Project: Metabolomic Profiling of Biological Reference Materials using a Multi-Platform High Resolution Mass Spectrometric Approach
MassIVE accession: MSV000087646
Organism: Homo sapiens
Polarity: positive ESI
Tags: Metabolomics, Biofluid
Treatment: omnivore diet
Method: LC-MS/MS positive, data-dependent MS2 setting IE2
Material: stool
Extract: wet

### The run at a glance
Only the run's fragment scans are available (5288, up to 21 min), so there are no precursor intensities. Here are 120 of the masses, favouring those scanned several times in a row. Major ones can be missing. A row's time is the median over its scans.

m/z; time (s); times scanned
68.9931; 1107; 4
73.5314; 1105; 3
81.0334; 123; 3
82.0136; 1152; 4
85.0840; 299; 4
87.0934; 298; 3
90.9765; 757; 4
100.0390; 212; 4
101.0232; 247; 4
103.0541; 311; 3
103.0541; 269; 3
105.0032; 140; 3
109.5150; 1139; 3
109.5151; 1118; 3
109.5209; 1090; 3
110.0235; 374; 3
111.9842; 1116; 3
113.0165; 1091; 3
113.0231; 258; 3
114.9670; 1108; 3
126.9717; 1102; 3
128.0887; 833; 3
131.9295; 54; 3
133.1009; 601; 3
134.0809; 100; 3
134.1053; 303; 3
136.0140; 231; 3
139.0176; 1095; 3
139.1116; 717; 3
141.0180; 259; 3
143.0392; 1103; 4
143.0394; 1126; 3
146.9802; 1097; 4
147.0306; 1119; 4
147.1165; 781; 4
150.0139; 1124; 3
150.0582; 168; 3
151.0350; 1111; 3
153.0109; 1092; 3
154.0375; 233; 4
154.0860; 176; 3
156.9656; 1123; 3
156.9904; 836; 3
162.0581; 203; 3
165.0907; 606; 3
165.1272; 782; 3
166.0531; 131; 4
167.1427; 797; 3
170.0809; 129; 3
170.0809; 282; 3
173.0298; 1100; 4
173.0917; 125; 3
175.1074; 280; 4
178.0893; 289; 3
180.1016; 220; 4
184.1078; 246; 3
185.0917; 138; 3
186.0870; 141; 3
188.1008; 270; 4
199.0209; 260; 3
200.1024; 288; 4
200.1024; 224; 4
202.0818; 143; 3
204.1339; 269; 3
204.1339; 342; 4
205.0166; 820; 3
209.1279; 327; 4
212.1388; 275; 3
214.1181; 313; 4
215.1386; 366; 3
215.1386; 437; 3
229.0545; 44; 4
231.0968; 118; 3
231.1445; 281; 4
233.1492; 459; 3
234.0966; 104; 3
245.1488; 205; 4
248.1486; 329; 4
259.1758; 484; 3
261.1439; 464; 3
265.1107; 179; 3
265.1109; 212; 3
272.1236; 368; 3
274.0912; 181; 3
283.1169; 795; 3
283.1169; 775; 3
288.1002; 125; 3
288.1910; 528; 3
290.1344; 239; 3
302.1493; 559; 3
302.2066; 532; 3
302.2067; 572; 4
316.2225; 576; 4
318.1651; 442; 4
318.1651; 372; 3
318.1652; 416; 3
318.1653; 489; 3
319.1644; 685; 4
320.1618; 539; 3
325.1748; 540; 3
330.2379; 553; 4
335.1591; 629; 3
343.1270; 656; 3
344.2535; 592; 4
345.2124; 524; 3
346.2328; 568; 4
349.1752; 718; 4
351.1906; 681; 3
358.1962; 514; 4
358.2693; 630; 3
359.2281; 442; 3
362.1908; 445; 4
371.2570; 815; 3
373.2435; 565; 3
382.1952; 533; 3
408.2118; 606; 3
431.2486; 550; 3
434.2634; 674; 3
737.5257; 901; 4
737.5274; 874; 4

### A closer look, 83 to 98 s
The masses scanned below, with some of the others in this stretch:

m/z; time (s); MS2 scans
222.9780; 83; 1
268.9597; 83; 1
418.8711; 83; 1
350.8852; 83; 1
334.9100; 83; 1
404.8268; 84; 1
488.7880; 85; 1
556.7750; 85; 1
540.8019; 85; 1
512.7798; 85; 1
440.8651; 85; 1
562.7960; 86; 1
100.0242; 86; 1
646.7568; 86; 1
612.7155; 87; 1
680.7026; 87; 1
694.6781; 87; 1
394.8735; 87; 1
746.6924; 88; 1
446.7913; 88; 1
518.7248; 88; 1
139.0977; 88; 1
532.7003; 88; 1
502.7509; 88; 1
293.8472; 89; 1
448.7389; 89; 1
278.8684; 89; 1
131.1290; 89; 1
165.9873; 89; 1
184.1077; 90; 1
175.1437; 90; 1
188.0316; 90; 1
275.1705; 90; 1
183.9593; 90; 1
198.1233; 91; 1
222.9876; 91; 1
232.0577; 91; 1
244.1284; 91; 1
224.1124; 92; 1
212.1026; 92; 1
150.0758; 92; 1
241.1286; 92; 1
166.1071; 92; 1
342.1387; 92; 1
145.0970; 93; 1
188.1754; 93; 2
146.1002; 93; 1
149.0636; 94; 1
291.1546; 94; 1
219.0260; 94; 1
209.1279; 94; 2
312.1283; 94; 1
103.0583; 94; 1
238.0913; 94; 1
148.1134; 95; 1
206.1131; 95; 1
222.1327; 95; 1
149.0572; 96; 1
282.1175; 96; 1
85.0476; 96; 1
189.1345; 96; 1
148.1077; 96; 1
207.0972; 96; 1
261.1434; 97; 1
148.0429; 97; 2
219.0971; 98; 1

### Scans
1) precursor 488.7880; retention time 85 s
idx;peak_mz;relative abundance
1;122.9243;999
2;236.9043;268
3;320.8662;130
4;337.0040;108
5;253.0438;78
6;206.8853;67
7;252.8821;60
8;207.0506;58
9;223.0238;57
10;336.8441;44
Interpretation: Reads as inorganic or metal-containing ion. Estimated probability 0.80.

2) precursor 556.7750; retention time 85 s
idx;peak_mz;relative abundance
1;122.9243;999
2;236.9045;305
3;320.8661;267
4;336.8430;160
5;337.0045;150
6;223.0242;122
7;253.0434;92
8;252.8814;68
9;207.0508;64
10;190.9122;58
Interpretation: Reads as inorganic or metal-containing ion. Estimated probability 0.80.

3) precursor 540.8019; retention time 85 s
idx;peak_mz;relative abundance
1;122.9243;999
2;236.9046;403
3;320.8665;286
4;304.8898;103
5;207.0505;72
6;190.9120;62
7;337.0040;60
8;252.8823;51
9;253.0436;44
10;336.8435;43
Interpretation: Reads as inorganic or metal-containing ion. Estimated probability 0.80.

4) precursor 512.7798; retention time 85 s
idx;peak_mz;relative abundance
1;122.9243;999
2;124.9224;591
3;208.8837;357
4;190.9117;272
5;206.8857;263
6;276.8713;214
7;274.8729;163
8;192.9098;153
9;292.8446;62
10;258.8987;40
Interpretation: Reads as inorganic or metal-containing ion. Estimated probability 0.80.

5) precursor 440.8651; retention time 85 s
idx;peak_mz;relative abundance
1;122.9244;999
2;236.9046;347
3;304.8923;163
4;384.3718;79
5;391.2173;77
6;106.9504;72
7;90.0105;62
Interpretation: Reads as inorganic or metal-containing ion. Estimated probability 0.80.

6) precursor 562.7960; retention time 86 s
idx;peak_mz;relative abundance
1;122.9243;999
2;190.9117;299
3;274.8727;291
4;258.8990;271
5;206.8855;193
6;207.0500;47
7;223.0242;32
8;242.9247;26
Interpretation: Reads as inorganic or metal-containing ion. Estimated probability 0.80.

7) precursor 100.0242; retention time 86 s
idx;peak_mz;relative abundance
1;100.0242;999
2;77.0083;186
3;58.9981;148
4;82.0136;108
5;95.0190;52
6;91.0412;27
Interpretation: Probably not a sample metabolite as such: magnesium adduct ion, MgC2H6NO2+. Estimated probability 0.88.

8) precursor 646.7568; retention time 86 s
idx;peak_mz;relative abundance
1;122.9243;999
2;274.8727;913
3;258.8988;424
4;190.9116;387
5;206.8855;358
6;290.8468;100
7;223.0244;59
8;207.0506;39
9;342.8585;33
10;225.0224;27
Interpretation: Reads as inorganic or metal-containing ion. Estimated probability 0.80.

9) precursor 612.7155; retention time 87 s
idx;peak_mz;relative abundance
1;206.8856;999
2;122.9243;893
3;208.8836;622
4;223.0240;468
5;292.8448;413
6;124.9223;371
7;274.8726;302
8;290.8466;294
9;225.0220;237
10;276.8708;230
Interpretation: Reads as inorganic or metal-containing ion. Estimated probability 0.80.

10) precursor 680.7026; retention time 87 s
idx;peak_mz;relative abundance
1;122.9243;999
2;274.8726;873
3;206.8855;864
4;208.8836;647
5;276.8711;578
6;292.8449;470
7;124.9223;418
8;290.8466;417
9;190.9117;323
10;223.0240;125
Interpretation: Reads as inorganic or metal-containing ion. Estimated probability 0.80.

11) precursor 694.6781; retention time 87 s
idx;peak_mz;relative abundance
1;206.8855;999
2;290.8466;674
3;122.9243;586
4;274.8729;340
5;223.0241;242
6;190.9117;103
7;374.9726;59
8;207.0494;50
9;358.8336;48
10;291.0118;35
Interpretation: Reads as inorganic or metal-containing ion. Estimated probability 0.80.

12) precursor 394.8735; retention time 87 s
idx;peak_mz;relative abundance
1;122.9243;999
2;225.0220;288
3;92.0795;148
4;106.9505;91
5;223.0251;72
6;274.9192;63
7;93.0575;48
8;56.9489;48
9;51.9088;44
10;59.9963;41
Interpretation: Reads as inorganic or metal-containing ion. This scan alone may not settle the call. Estimated probability 0.78.

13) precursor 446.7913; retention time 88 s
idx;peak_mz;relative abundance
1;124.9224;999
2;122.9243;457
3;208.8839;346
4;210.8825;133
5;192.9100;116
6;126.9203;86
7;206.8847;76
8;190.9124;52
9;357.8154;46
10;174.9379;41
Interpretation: Reads as inorganic or metal-containing ion. Estimated probability 0.80.

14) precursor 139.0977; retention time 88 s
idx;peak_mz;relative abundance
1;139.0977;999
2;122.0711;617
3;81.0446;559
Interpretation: Peaks explained: 122.0711 C6H8N3+, 81.0446 C4H5N2+. Composition C6H11N4+; not identified further. Estimated probability 1.00. Likely class: Diazines.

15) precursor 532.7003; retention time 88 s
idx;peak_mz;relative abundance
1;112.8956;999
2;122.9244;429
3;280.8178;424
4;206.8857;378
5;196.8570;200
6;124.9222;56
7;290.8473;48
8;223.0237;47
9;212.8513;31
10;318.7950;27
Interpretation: Reads as inorganic or metal-containing ion. Estimated probability 0.80.

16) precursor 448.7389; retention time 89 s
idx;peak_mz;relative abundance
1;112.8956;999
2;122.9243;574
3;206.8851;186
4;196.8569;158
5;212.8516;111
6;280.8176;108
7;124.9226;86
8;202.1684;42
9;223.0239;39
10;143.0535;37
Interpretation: Reads as inorganic or metal-containing ion. Estimated probability 0.80.

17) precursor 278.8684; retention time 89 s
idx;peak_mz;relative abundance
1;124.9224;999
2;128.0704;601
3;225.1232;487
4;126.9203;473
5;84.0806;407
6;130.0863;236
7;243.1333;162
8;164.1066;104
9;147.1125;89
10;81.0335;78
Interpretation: Unknown.

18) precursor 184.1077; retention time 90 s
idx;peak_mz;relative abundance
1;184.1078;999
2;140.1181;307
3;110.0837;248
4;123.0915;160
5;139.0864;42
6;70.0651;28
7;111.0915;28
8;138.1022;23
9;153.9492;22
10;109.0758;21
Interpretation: Fragments: 140.1181 C7H14N3+, 139.0864 C7H11N2O+, 138.1022 C7H12N3+, 123.0915 C7H11N2+, 111.0915 C6H11N2+, 70.0651 C4H8N+. Likely formula C8H13N3O2 ([M+H]+, ion C8H14N3O2+). Estimated probability 0.73. Likely class: Carboxylic acids and derivatives.
Structure candidates, most likely first: 14% 2-amino-3-(2,3-dimethylimidazol-4-yl)propanoic acid, Cc1ncc(CC(N)C(=O)O)n1C as [M+H]+; 9% 2-amino-3-(1,3-dimethylimidazol-1-ium-4-yl)propanoic acid, Cn1c[n+](C)cc1CC(N)C(=O)O as [M]+; 4% 2-amino-3-(3,5-dimethylimidazol-4-yl)propanoic acid, Cc1ncn(C)c1CC(N)C(=O)O as [M+H]+; 3% 2-amino-3-(3-ethylimidazol-4-yl)propanoic acid, CCn1cncc1CC(N)C(=O)O as [M+H]+; 70% not listed

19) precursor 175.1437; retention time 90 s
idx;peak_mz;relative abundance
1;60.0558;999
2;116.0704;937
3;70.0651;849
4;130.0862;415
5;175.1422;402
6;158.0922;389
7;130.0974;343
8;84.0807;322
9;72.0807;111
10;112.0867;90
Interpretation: Composition C8H19N2O2+; not identified further. Estimated probability 0.98. Likely class: Carboxylic acids and derivatives. This scan alone may not settle the call.

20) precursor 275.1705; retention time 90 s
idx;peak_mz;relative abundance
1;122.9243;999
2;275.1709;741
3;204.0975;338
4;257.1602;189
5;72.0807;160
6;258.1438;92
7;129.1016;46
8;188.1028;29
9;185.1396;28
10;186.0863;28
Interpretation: Losses from the precursor: H2O to 257.1602. Small ions: 72.0807 C4H10N+.

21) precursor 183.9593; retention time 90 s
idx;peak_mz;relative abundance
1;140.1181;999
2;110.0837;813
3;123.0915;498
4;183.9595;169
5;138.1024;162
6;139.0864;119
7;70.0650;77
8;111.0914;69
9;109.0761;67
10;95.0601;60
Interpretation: Unknown.

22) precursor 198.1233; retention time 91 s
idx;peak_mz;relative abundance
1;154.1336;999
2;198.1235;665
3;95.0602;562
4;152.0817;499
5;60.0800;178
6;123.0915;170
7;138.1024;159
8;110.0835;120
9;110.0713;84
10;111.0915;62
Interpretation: Composition C9H16N3O2+; not identified further. Estimated probability 0.98. Likely class: Carboxylic acids and derivatives. This scan alone may not settle the call.

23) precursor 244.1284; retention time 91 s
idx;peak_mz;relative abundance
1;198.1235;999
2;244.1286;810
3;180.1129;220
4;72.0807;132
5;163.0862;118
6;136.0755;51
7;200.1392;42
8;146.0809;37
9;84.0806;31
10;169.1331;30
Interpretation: Peaks explained: 198.1235 C9H16N3O2+, 180.1129 C9H14N3O+, 163.0862 C9H11N2O+, 72.0807 C4H10N+. Composition C10H18N3O4+; not identified further. Estimated probability 0.99. Likely class: Carboxylic acids and derivatives.

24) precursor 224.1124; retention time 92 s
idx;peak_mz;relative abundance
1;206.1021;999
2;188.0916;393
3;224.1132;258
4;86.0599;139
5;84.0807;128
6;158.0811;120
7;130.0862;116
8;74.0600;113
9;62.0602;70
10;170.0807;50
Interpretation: Assigned ions: 206.1021 C8H16NO5+, 188.0916 C8H14NO4+, 158.0811 C7H12NO3+, 130.0862 C6H12NO2+, 86.0599 C4H8NO+, 84.0807 C5H10N+. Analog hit: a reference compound | CC(CO)NC(C=O)C(O)C(O)C(O)CO | [M+H]+ | delta -14.0157 | -CH2. Likely C8H17NO6, observed as [M+H]+. Likely change: one CH2 fewer (demethylated form or lower homolog). The scaffold is a hypothesis.

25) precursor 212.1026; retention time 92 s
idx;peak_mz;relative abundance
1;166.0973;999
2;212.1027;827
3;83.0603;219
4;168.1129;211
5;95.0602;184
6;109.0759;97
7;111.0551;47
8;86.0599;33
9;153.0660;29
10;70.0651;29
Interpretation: Assigned ions: 168.1129 C8H14N3O+, 166.0973 C8H12N3O+, 95.0602 C5H7N2+, 83.0603 C4H7N2+. Tentatively 3-(1H-imidazol-5-yl)-2-(2-oxopropylamino)propanoic acid, CC(=O)CNC(Cc1cnc[nH]1)C(=O)O (C9H13N3O3, [M+H]+). Estimated probability 0.53. Likely class: Carboxylic acids and derivatives.
Structure candidates for C9H13N3O3 [M+H]+, most likely first: 53% 3-(1H-imidazol-5-yl)-2-(2-oxopropylamino)propanoic acid, CC(=O)CNC(Cc1cnc[nH]1)C(=O)O; 47% not listed

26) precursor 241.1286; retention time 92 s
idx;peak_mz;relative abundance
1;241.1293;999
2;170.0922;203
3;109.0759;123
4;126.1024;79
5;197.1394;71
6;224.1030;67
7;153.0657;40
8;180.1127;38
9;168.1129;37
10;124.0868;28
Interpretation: Fragments: 170.0922 C7H12N3O2+, 126.1024 C6H12N3+, 109.0759 C6H9N2+. Neutral formula C10H16N4O3 ([M+H]+); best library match Anserine, SMILES Cn1cncc1CC(N=C(O)CCN)C(=O)O. (Organic acids and derivatives > Peptidomimetics)

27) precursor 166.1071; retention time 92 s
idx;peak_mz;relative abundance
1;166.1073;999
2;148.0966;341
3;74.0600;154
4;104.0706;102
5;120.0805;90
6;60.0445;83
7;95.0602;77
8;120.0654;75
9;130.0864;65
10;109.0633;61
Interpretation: Likely formula C6H15NO4 ([M+H]+, ion C6H16NO4+). Estimated probability 0.97.
Structure candidates for C6H15NO4 [M+H]+, most likely first: 39% 4-(2-hydroxyethylamino)butane-1,2,3-triol, OCCNCC(O)C(O)CO; 61% not listed

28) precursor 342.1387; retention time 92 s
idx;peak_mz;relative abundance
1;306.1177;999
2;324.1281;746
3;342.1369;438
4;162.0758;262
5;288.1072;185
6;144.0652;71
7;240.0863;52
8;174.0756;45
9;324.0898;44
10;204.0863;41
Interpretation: Assigned product ions: 324.1281 C12H22NO9+, 306.1177 C12H20NO8+. Likely formula C12H23NO10 ([M+H]+, ion C12H24NO10+). Estimated probability 0.95.

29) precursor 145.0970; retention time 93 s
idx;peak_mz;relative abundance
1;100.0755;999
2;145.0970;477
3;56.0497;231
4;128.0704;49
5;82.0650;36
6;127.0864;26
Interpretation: Fragments: 100.0755 C5H10NO+, 56.0497 C3H6N+. Composition C6H13N2O2+; not identified further. Estimated probability 1.00.

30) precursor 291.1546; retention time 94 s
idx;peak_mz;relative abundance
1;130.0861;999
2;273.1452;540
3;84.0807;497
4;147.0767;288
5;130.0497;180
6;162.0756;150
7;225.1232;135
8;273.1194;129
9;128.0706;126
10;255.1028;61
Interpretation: Losses from the precursor: H2O to 273.1452. Small ions: 162.0756 C6H12NO4+, 147.0767 C5H11N2O3+, 130.0861 C6H12NO2+, 130.0497 C5H8NO3+, 84.0807 C5H10N+. Often a marker: 84.0807 (lysine or pipecolate immonium); isomers are possible.

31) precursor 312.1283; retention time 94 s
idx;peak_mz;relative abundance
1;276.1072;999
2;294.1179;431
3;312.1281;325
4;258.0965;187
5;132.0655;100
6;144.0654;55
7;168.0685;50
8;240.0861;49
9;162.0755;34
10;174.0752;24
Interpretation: Fragment formulas: 294.1179 C11H20NO8+, 276.1072 C11H18NO7+, 258.0965 C11H16NO6+, 132.0655 C5H10NO3+. Likely formula C11H21NO9 ([M+H]+, ion C11H22NO9+). Estimated probability 0.97.

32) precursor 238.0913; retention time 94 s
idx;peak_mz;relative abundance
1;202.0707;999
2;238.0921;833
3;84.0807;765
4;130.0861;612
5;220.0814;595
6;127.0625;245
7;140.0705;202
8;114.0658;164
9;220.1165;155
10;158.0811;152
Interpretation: Assigned product ions: 202.0707 C8H12NO5+, 84.0807 C5H10N+. Likely formula C8H15NO7 ([M+H]+, ion C8H16NO7+). Estimated probability 0.93.

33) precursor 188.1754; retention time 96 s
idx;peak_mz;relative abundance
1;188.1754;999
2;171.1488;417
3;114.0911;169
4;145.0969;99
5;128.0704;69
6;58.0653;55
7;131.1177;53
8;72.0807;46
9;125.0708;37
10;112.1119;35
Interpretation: Losses: H3N (ammonia) to 171.1488. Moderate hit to N8-Acetylspermidine, CC(O)=NCCCCNCCCN; C9H21N3O as [M+H]+. The formula is firmer than the structure. Belongs to Carboximidic acids and derivatives.

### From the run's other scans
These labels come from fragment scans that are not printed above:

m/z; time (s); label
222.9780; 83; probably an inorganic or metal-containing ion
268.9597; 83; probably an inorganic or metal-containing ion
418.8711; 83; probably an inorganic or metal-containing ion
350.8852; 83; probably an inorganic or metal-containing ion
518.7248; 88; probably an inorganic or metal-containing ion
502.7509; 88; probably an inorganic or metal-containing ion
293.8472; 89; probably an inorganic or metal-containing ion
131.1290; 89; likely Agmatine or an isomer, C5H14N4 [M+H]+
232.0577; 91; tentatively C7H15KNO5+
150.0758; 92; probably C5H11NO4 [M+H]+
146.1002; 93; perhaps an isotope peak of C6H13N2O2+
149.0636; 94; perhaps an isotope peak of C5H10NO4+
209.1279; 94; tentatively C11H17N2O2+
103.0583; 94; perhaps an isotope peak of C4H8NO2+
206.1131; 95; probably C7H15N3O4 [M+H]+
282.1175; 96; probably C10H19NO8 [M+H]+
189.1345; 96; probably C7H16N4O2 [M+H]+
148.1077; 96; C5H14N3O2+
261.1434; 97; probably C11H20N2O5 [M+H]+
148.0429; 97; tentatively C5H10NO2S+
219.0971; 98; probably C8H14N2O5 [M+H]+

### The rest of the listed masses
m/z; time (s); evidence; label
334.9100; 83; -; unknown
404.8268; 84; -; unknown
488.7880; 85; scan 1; probably an inorganic or metal-containing ion
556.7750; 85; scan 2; probably an inorganic or metal-containing ion
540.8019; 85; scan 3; probably an inorganic or metal-containing ion
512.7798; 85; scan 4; probably an inorganic or metal-containing ion
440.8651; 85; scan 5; probably an inorganic or metal-containing ion
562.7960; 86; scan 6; probably an inorganic or metal-containing ion
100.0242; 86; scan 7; probably a magnesium adduct ion
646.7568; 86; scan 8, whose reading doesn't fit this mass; unknown
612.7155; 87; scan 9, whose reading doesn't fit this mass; unknown
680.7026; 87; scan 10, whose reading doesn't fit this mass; unknown
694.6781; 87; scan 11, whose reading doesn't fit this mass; unknown
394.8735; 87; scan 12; probably an inorganic or metal-containing ion
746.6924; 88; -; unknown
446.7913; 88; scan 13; probably an inorganic or metal-containing ion
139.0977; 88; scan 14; C6H11N4+
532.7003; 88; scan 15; probably an inorganic or metal-containing ion
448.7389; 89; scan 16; probably an inorganic or metal-containing ion
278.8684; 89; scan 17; unknown
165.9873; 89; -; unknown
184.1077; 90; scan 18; probably C8H13N3O2 [M+H]+
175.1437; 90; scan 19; probably C8H19N2O2+
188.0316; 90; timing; probably [M+K]+ of the molecule that gives 150.0758 (C5H11NO4)
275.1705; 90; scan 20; unknown
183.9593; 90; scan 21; unknown
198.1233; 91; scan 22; probably C9H16N3O2+
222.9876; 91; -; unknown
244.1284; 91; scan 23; C10H18N3O4+
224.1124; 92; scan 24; probably C8H17NO6 [M+H]+
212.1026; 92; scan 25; tentatively 3-(1H-imidazol-5-yl)-2-(2-oxopropylamino)propanoic acid, C9H13N3O3 [M+H]+
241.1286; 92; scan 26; putatively Anserine, C10H16N4O3 [M+H]+
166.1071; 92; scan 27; probably C6H15NO4 [M+H]+
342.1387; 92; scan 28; probably C12H23NO10 [M+H]+
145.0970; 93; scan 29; C6H13N2O2+
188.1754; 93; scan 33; tentatively N8-Acetylspermidine or an isomer, C9H21N3O [M+H]+
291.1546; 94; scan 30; unknown
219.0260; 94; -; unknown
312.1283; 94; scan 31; probably C11H21NO9 [M+H]+
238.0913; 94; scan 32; probably C8H15NO7 [M+H]+
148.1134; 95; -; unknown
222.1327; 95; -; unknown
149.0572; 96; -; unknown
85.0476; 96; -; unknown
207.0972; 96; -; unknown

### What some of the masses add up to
- At 92 s, 2 masses probably come from one molecule, C5H11NO4: 150.0758 [M+H]+ and 188.0316 [M+K]+.